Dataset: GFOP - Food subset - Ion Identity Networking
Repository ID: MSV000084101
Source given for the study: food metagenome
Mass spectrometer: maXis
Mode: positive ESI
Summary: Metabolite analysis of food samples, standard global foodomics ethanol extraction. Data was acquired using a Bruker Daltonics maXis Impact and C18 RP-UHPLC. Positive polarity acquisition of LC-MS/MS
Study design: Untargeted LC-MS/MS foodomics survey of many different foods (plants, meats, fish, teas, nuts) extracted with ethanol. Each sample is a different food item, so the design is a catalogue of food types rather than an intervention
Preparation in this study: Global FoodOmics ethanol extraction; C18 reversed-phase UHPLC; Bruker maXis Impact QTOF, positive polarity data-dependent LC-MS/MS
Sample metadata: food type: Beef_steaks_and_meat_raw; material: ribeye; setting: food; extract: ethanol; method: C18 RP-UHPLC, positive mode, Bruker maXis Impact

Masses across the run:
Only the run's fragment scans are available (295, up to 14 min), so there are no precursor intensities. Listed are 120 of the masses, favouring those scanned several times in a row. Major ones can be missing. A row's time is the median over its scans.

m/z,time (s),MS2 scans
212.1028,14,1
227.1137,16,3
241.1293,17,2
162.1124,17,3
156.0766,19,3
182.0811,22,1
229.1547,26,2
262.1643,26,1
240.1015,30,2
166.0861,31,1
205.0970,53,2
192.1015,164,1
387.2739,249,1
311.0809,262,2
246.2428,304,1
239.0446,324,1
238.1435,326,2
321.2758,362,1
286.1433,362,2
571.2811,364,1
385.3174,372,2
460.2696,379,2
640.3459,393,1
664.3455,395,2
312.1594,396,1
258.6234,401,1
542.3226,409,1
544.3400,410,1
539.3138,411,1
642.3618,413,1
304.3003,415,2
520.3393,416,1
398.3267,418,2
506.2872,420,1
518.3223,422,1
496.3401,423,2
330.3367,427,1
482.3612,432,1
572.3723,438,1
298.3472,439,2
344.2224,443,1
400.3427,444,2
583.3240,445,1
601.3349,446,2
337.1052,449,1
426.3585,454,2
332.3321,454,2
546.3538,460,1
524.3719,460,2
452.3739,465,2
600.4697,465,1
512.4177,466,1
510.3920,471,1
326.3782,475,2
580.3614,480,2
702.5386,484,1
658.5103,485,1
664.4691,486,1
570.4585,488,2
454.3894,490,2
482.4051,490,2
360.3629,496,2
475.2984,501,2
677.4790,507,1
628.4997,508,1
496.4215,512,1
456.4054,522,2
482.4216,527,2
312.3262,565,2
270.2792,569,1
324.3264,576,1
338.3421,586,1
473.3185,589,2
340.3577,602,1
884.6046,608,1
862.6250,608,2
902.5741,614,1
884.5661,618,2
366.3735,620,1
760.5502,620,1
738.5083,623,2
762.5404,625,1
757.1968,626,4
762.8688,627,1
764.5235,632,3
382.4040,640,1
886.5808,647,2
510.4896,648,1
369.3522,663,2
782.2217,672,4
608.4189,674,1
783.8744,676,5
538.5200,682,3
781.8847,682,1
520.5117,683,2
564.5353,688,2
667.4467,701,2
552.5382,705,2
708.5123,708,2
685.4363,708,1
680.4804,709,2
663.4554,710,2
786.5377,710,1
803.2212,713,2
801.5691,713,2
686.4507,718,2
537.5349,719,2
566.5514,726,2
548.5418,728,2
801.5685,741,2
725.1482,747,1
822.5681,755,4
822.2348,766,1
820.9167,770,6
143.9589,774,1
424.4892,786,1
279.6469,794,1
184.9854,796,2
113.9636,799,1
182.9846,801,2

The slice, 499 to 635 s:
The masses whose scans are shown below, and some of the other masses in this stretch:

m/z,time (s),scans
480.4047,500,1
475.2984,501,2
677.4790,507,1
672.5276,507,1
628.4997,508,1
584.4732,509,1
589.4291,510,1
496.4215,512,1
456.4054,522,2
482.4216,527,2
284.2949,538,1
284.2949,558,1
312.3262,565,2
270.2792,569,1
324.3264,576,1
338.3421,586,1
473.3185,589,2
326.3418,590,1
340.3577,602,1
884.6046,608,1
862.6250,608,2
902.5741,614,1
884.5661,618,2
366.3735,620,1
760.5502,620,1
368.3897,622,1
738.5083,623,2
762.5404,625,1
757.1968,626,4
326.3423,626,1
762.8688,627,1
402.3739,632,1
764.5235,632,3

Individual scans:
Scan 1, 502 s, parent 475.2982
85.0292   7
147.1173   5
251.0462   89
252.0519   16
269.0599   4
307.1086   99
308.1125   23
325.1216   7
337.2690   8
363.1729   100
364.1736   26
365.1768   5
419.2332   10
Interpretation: Ion C28H44O4P+, likely [M+H]+ of C28H43O4P; structure open. Likely class: Organic phosphoric acids and derivatives.
Peak assignments: 147.1173 = C11H15+; 251.0462 = C12H12O4P+; 307.1086 = C16H20O4P+; 363.1729 = C20H28O4P+; 419.2332 = C24H36O4P+ (loss of C4H8)

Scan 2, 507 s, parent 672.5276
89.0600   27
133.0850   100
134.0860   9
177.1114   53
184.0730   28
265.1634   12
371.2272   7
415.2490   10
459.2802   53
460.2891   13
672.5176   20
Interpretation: Ion C34H74NO11+, likely [M+NH4]+ of C34H70O11; structure open. Likely class: Organooxygen compounds. A better scan would help confirm this.
Candidates for C34H70O11 [M+NH4]+, with the chance of each: CCCCCCCCCCCCCCOCCOCCOCCOCCOCCOCCOCCOCCOCCOCCO, p=0.22; CCCCCCCCCCCCC(C)OCCOCCOCCOCCOCCOCCOCCOCCOCCOCCO (in silico), p=0.04; not listed, p=0.74
Peak assignments: 89.0600 = C4H9O2+; 133.0850 = C6H13O3+; 177.1114 = C8H17O4+; 265.1634 = C12H25O6+; 371.2272 = C16H35O9+; 459.2802 = C20H43O11+; 672.5176 = precursor

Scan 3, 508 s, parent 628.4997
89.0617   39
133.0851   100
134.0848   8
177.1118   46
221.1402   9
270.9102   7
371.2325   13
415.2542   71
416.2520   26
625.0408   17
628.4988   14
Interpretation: Ion C32H70NO10+, likely [M+NH4]+ of C32H66O10; structure open. Likely class: Organooxygen compounds.
Candidates for C32H66O10 [M+NH4]+, with the chance of each: CCCCCCCCCCCCCCOCCOCCOCCOCCOCCOCCOCCOCCOCCO, p=0.29; CCCCCCCCCCCCC(C)OCCOCCOCCOCCOCCOCCOCCOCCOCCO (in silico), p=0.04; not listed, p=0.67
Peak assignments: 133.0851 = C6H13O3+; 177.1118 = C8H17O4+; 415.2542 = C18H39O10+; 628.4988 = precursor

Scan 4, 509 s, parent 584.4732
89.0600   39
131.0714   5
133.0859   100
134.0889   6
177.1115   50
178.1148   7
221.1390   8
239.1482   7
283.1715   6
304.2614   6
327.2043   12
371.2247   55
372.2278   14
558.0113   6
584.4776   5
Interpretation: Best ion formula, uncertain: C30H66NO9+. Likely class: Organooxygen compounds.
Candidates for C30H62O9 [M+NH4]+, with the chance of each: CCCCCCCCCCCCCCOCCOCCOCCOCCOCCOCCOCCOCCO, p=0.47; not listed, p=0.53
Peak assignments: 89.0600 = C4H9O2+; 133.0859 = C6H13O3+; 177.1115 = C8H17O4+; 221.1390 = C10H21O5+; 239.1482 = C10H23O6+; 584.4776 = precursor

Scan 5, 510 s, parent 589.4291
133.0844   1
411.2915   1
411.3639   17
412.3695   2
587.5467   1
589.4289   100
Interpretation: The ion is C30H62NaO9+. This ion alone may not settle the call.

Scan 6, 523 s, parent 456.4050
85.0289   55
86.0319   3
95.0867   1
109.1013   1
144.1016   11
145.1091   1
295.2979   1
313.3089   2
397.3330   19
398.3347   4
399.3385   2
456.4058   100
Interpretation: Level 3: CAR 20:0 | C27H53NO4 | [M+H]+.
Peak assignments: 85.0289 = C4H5O2+; 144.1016 = C7H14NO2+; 397.3330 = C24H45O4+ (loss of C3H9N); 456.4058 = precursor

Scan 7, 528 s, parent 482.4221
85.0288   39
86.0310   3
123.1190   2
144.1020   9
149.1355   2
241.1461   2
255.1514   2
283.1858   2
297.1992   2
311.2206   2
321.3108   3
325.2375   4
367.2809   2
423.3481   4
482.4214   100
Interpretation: CAR 22:1, C29H55NO4, [M+H]+; acylcarnitine by its class-specific fragments. The chain is known only by its carbons and double bonds.
Peak assignments: 85.0288 = C4H5O2+; 144.1020 = C7H14NO2+; 311.2206 = C18H31O4+; 325.2375 = C19H33O4+; 423.3481 = C26H47O4+ (loss of C3H9N); 482.4214 = precursor

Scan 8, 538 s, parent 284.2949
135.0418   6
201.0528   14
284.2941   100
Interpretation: The ion is C18H38NO+.

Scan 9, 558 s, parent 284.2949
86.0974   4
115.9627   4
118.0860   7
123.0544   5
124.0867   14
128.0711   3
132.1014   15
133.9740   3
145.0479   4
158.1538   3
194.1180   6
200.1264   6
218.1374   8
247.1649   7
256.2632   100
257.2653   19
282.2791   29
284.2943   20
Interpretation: The ion is C18H38NO+.
Peak assignments: 256.2632 = C16H34NO+ (loss of C2H4); 284.2943 = precursor

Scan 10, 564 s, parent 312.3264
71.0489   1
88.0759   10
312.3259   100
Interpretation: Ion C20H42NO+, likely [M+H]+ of C20H41NO; structure open.
Candidates for C20H41NO [M+H]+, with the chance of each: N-hexadecylbutanamide, CCCCCCCCCCCCCCCCNC(=O)CCC, p=0.46; not listed, p=0.54
Peak assignments: 71.0489 = C4H7O+; 88.0759 = C4H10NO+; 312.3259 = precursor

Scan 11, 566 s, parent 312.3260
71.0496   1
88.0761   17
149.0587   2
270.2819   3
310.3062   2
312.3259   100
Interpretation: Ion C20H42NO+, likely [M+H]+ of C20H41NO; structure open.
Candidates for C20H41NO [M+H]+, with the chance of each: N-hexadecylbutanamide, CCCCCCCCCCCCCCCCNC(=O)CCC, p=0.06; N-decyldecanamide, CCCCCCCCCCNC(=O)CCCCCCCCC, p=0.03; 4-hexadecylmorpholine, CCCCCCCCCCCCCCCCN1CCOCC1, p=0.03; not listed, p=0.88
Peak assignments: 71.0496 = C4H7O+; 88.0761 = C4H10NO+; 312.3259 = precursor

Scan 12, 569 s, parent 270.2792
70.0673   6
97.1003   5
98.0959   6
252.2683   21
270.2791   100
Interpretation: Ion C17H36NO+, likely [M+H]+ of C17H35NO; structure open.
Peak assignments: 97.1003 = C7H13+; 98.0959 = C6H12N+; 252.2683 = C17H34N+ (loss of H2O); 270.2791 = precursor

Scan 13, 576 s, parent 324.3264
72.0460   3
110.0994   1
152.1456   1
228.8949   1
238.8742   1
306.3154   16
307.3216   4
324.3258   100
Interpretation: Ion C21H42NO+, likely [M+H]+ of C21H41NO; structure open.
Peak assignments: 306.3154 = C21H40N+ (loss of H2O); 324.3258 = precursor

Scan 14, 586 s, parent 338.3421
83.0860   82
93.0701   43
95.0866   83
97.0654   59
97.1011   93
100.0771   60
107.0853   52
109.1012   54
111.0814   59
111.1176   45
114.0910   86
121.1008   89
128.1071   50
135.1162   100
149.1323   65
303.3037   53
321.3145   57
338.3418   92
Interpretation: Lipid FA 22:1 amide (C22H43NO, [M+H]+), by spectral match. The chain is known only by its carbons and double bonds. Class: fatty acid amide.
Peak assignments: 83.0860 = C6H11+; 93.0701 = C7H9+; 97.0654 = C6H9O+; 97.1011 = C7H13+; 107.0853 = C8H11+; 109.1012 = C8H13+; 111.0814 = C7H11O+; 111.1176 = C8H15+; 114.0910 = C6H12NO+; 121.1008 = C9H13+; 128.1071 = C7H14NO+; 135.1162 = C10H15+; 149.1323 = C11H17+; 303.3037 = C22H39+ (loss of H2O + NH3); 321.3145 = C22H41O+ (loss of NH3); 338.3418 = precursor

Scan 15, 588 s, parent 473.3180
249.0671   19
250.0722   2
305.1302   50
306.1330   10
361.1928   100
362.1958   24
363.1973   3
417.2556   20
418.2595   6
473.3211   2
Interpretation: Ion C29H46O3P+, likely [M+H]+ of C29H45O3P; structure open.
Candidates for C29H45O3P [M+H]+, with the chance of each: CC(C)(C)c1ccc(OP(C)(=O)Oc2ccc(C(C)(C)C)cc2C(C)(C)C)c(C(C)(C)C)c1, p=0.25; bis(2,4-ditert-butylphenyl) methyl phosphite, COP(Oc1ccc(C(C)(C)C)cc1C(C)(C)C)Oc1ccc(C(C)(C)C)cc1C(C)(C)C, p=0.14; Cc1cc(C(C)(C)C)c(OP(O)Oc2ccc(C(C)(C)C)cc2C(C)(C)C)c(C(C)(C)C)c1, p=0.11; not listed, p=0.50
Peak assignments: 249.0671 = C13H14O3P+; 305.1302 = C17H22O3P+; 361.1928 = C21H30O3P+; 417.2556 = C25H38O3P+ (loss of C4H8); 473.3211 = precursor

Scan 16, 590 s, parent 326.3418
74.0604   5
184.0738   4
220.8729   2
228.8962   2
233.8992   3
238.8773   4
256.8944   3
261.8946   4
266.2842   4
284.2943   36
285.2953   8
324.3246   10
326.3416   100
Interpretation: Best ion formula, uncertain: C21H44NO+.
Candidates for C21H43NO [M+H]+, with the chance of each: N-propan-2-yloctadecanamide, CCCCCCCCCCCCCCCCCC(=O)NC(C)C, p=0.10; 16-methyl-N-propan-2-ylheptadecanamide, CC(C)CCCCCCCCCCCCCCC(=O)NC(C)C, p=0.04; not listed, p=0.86
Peak assignments: 74.0604 = C3H8NO+; 266.2842 = C18H36N+ (loss of C3H8O); 284.2943 = C18H38NO+ (loss of C3H6); 326.3416 = precursor

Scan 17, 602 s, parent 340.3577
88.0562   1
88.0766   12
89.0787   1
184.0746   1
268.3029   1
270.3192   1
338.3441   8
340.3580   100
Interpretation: Ion C22H46NO+, likely [M+H]+ of C22H45NO; structure open. A better scan would help confirm this.
Candidates for C22H45NO [M+H]+, with the chance of each: 4-octadecylmorpholine, CCCCCCCCCCCCCCCCCCN1CCOCC1, p=0.13; N-octadecylbutanamide, CCCCCCCCCCCCCCCCCCNC(=O)CCC, p=0.03; not listed, p=0.84
Peak assignments: 88.0766 = C4H10NO+; 340.3580 = precursor

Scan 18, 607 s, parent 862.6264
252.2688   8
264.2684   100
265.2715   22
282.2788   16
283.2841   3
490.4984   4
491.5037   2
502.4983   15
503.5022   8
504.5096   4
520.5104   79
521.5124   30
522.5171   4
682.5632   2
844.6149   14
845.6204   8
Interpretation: C46H87NO13, seen as [M+H]+: Hex2Cer 18:1;O2/16:0. Double-bond positions are not determined. Belongs to dihexosylceramide.
Peak assignments: 252.2688 = C17H34N+; 264.2684 = C18H34N+; 282.2788 = C18H36NO+; 490.4984 = C33H64NO+; 502.4983 = C34H64NO+; 520.5104 = C34H66NO2+; 682.5632 = C40H76NO7+; 844.6149 = C46H86NO12+ (loss of H2O)

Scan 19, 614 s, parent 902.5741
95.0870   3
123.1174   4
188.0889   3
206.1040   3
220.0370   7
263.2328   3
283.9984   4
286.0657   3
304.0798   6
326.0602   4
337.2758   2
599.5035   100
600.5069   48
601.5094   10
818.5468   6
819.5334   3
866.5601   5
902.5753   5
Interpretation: The ion is C47H85NO13P+. Likely class: Glycerophospholipids.
Peak assignments: 220.0370 = C7H11NO5P+; 599.5035 = C39H67O4+; 902.5753 = precursor

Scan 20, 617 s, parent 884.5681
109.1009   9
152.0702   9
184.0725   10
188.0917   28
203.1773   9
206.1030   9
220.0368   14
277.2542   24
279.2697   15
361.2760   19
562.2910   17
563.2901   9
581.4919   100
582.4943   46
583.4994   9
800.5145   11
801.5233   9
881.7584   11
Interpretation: Ion C47H83NO12P+, likely [M+H]+ of C47H82NO12P; structure open.
Candidates for C47H82NO12P [M+H]+, with the chance of each: CCC=CCC=CCC=CCC=CCC=CCCCC(=O)OC(COC=CCCCCCCCCCCCCCC)COP(=O)(O)OCCNCC1(O)OCC(O)C(O)C1O (in silico), p=0.17; not listed, p=0.83
Peak assignments: 109.1009 = C8H13+; 152.0702 = C8H10NO2+; 184.0725 = C5H15NO4P+; 188.0917 = C8H14NO4+; 206.1030 = C8H16NO5+; 220.0368 = C7H11NO5P+; 277.2542 = C19H33O+; 279.2697 = C19H35O+; 562.2910 = C27H47O10P+•; 800.5145 = C43H77O11P+•; 801.5233 = C43H78O11P+ (loss of C4H5NO)

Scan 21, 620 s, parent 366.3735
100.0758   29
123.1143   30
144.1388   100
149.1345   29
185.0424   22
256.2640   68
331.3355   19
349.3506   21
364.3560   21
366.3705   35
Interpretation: Best ion formula, uncertain: C24H48NO+.
Peak assignments: 100.0758 = C5H10NO+; 144.1388 = C8H18NO+; 256.2640 = C16H34NO+; 331.3355 = C24H43+ (loss of H2O + NH3); 366.3705 = precursor

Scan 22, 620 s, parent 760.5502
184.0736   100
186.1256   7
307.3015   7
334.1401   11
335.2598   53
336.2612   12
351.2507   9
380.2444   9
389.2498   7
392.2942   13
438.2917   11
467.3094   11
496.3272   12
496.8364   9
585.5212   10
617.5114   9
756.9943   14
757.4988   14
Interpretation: Best ion formula, uncertain: C41H79NO9P+.
Peak assignments: 184.0736 = C5H15NO4P+; 307.3015 = C21H39O+; 334.1401 = C14H25NO6P+; 335.2598 = C21H35O3+; 351.2507 = C21H35O4+; 380.2444 = C21H34NO5+; 389.2498 = C27H33O2+; 438.2917 = C25H43O4P+•; 585.5212 = C39H69O3+; 617.5114 = C39H69O5+

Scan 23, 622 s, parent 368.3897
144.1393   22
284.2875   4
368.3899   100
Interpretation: Ion C24H50NO+, likely [M+H]+ of C24H49NO; structure open. A better scan would help confirm this.
Candidates for C24H49NO [M+H]+, with the chance of each: N-hexadecyloctanamide, CCCCCCCCCCCCCCCCNC(=O)CCCCCCC, p=0.41; not listed, p=0.59
Peak assignments: 144.1393 = C8H18NO+; 368.3899 = precursor

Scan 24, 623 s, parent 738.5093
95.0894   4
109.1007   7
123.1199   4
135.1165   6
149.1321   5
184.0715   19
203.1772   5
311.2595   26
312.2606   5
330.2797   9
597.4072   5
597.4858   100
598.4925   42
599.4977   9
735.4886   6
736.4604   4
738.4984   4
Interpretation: The ion is C41H73NO8P+.

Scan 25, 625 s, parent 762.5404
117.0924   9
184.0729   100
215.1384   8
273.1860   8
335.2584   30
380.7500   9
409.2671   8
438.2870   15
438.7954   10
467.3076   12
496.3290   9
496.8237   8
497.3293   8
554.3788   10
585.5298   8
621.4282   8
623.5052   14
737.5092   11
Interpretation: Lipid: PC O-36:7 (C44H76NO7P, [M+H]+). Sum composition; the individual chains are not resolved.
Peak assignments: 184.0729 = C5H15NO4P+; 273.1860 = C18H25O2+; 335.2584 = C21H35O3+; 621.4282 = C36H62O6P+; 623.5052 = C41H67O4+

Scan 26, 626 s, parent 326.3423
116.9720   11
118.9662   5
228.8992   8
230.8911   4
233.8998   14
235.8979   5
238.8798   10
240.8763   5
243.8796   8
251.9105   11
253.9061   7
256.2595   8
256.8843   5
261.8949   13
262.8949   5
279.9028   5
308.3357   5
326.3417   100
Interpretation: Best ion formula, uncertain: C21H44NO+. A better scan would help confirm this.

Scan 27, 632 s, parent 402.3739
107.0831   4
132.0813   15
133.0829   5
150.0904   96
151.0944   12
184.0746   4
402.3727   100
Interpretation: Ion C27H48NO+, likely [M+H]+ of C27H47NO; structure open.
Candidates for C27H47NO [M+H]+, with the chance of each: N-octadecyl-3-phenylpropanamide, CCCCCCCCCCCCCCCCCCNC(=O)CCc1ccccc1, p=0.18; CCCCCCCCCCCCCCCCCCNC(=O)c1ccc(CC)cc1 (in silico), p=0.11; not listed, p=0.71
Peak assignments: 132.0813 = C9H10N+; 150.0904 = C9H12NO+; 402.3727 = precursor

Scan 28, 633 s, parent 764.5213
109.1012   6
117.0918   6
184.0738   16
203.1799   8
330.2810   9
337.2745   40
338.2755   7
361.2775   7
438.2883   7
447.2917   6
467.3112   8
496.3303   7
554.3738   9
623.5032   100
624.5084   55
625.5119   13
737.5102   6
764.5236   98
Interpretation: The ion is C43H75NO8P+. Likely class: Glycerophospholipids.
Peak assignments: 109.1012 = C8H13+; 117.0918 = C6H13O2+; 184.0738 = C5H15NO4P+; 203.1799 = C15H23+; 330.2810 = C22H36NO+; 337.2745 = C21H37O3+; 467.3112 = C23H48O7P+; 623.5032 = C41H67O4+; 737.5102 = C42H74O8P+ (loss of HCN); 764.5236 = precursor

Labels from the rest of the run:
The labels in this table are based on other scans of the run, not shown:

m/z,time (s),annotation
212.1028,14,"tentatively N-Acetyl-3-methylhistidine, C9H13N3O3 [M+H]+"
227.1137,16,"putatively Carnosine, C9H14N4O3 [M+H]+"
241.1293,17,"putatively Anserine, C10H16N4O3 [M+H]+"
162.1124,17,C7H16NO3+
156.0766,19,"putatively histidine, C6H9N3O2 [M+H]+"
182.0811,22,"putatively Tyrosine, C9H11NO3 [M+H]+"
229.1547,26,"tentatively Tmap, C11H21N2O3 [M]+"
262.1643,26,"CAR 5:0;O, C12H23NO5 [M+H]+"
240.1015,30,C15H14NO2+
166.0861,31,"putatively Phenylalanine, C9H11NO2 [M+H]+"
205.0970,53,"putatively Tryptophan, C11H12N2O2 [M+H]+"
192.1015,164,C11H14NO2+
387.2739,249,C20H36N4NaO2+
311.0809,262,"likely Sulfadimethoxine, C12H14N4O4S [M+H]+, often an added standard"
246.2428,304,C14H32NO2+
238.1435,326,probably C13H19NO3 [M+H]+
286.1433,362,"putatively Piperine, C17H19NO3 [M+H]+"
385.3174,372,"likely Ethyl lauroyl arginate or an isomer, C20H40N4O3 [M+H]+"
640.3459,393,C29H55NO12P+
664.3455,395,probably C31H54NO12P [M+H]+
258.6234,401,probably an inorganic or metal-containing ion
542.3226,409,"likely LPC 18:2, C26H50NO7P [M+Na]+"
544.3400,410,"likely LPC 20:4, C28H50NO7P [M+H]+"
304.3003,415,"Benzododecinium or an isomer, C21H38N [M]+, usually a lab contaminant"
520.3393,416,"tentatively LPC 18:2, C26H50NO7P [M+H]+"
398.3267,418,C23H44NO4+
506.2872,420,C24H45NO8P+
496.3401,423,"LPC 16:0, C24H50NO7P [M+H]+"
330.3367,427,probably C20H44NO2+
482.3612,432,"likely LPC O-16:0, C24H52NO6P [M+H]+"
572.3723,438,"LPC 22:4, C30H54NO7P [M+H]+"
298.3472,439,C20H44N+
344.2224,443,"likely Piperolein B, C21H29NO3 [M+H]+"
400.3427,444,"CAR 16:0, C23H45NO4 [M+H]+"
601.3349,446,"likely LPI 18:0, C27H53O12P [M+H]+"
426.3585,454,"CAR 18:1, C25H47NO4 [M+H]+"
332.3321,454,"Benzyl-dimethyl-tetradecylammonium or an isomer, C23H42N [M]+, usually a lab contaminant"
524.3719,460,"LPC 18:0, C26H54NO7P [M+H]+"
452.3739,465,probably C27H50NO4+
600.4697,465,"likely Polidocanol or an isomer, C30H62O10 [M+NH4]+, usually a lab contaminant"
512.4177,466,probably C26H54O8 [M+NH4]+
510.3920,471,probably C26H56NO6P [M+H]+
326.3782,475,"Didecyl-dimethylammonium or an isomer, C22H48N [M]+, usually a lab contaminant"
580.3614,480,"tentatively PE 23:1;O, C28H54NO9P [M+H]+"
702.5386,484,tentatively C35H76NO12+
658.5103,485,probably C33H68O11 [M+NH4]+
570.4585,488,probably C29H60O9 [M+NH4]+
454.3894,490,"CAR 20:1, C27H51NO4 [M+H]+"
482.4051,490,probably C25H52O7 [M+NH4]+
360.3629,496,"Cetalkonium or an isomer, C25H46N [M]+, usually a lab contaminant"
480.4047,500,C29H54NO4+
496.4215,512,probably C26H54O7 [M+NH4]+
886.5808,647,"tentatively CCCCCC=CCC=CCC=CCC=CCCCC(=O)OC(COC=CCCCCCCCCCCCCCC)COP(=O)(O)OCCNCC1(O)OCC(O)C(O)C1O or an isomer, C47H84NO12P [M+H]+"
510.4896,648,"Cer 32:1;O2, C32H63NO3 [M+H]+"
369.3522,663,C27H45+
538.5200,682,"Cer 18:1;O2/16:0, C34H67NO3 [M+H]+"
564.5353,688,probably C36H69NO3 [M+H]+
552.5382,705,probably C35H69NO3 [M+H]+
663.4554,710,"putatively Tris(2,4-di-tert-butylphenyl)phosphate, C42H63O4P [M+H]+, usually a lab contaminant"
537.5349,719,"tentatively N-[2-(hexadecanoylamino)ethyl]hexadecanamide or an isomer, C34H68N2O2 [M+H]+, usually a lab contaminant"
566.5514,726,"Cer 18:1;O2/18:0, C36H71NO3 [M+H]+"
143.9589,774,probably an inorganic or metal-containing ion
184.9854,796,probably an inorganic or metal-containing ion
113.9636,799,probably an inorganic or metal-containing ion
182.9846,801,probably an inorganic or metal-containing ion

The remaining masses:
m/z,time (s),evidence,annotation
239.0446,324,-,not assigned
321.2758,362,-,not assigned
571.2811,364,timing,probably [2M+H]+ of the molecule that gives 286.1433 (putatively Piperine)
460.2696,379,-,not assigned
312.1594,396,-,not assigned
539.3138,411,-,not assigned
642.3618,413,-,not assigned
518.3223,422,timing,probably [M+Na]+ of the molecule that gives 496.3401 (LPC 16:0)
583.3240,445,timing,probably [M+H-H2O]+ of the molecule that gives 601.3349 (likely LPI 18:0)
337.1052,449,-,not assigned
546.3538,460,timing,probably [M+Na]+ of the molecule that gives 524.3719 (LPC 18:0)
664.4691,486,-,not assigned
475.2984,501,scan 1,probably C28H43O4P [M+H]+
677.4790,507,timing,probably [M+Na]+ of the molecule that gives 672.5276 (C34H70O11)
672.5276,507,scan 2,probably C34H70O11 [M+NH4]+
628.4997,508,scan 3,probably C32H66O10 [M+NH4]+
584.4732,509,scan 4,tentatively C30H66NO9+
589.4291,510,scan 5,probably C30H62NaO9+
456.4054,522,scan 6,"CAR 20:0, C27H53NO4 [M+H]+"
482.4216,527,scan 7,"CAR 22:1, C29H55NO4 [M+H]+"
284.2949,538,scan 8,probably C18H38NO+
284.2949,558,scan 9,C18H38NO+
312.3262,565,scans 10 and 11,probably C20H41NO [M+H]+
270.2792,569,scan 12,probably C17H35NO [M+H]+
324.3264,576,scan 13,probably C21H41NO [M+H]+
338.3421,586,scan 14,"putatively FA 22:1 amide, C22H43NO [M+H]+, usually a lab contaminant"
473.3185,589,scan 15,probably C29H45O3P [M+H]+
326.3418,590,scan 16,tentatively C21H44NO+
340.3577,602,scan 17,probably C22H45NO [M+H]+
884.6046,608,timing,probably [M+Na]+ of the molecule that gives 862.6250 (putatively Hex2Cer 18:1;O2/16:0)
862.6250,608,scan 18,"putatively Hex2Cer 18:1;O2/16:0, C46H87NO13 [M+H]+"
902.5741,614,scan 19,C47H85NO13P+
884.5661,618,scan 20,probably C47H82NO12P [M+H]+
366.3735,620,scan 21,tentatively C24H48NO+
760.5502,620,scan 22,tentatively C41H79NO9P+
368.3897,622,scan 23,probably C24H49NO [M+H]+
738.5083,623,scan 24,probably C41H73NO8P+
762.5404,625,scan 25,"PC O-36:7, C44H76NO7P [M+H]+"
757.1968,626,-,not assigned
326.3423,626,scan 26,tentatively C21H44NO+
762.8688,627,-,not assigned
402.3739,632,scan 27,probably C27H47NO [M+H]+
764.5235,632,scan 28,C43H75NO8P+
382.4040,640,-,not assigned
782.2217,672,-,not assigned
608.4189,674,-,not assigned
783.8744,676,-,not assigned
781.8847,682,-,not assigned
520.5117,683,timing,probably [M+H-H2O]+ of the molecule that gives 538.5200 (Cer 18:1;O2/16:0)
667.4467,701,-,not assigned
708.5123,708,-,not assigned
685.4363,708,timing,"probably [M+Na]+ of the molecule that gives 663.4554 (putatively Tris(2,4-di-tert-butylphenyl)phosphate), usually a lab contaminant"
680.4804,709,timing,"probably [M+NH4]+ of the molecule that gives 663.4554 (putatively Tris(2,4-di-tert-butylphenyl)phosphate), usually a lab contaminant"
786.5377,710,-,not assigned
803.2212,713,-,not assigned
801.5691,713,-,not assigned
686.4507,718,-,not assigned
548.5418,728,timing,probably [M+H-H2O]+ of the molecule that gives 566.5514 (Cer 18:1;O2/18:0)
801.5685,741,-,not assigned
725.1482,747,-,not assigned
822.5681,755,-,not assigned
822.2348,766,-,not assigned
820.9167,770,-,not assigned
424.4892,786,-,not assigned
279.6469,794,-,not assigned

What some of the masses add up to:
- At 362 s, 2 masses probably come from one molecule, putatively Piperine (C17H19NO3): 286.1433 [M+H]+ and 571.2811 [2M+H]+.
- At 423 s, 2 masses probably come from one molecule, LPC 16:0 (C24H50NO7P): 496.3401 [M+H]+ and 518.3223 [M+Na]+.
- At 446 s, 2 masses probably come from one molecule, likely LPI 18:0 (C27H53O12P): 601.3349 [M+H]+ and 583.3240 [M+H-H2O]+.
- At 460 s, 2 masses probably come from one molecule, LPC 18:0 (C26H54NO7P): 524.3719 [M+H]+ and 546.3538 [M+Na]+.
- At 507 s, 2 masses probably come from one molecule, C34H70O11: 672.5276 [M+NH4]+ and 677.4790 [M+Na]+.
- At 608 s, 2 masses probably come from one molecule, putatively Hex2Cer 18:1;O2/16:0 (C46H87NO13): 862.6250 [M+H]+ and 884.6046 [M+Na]+.
- At 682 s, 2 masses probably come from one molecule, Cer 18:1;O2/16:0 (C34H67NO3): 538.5200 [M+H]+ and 520.5117 [M+H-H2O]+.
- At 710 s, 3 masses probably come from one molecule, putatively Tris(2,4-di-tert-butylphenyl)phosphate (C42H63O4P), usually a lab contaminant: 663.4554 [M+H]+, 685.4363 [M+Na]+ and 680.4804 [M+NH4]+.
- At 726 s, 2 masses probably come from one molecule, Cer 18:1;O2/18:0 (C36H71NO3): 566.5514 [M+H]+ and 548.5418 [M+H-H2O]+.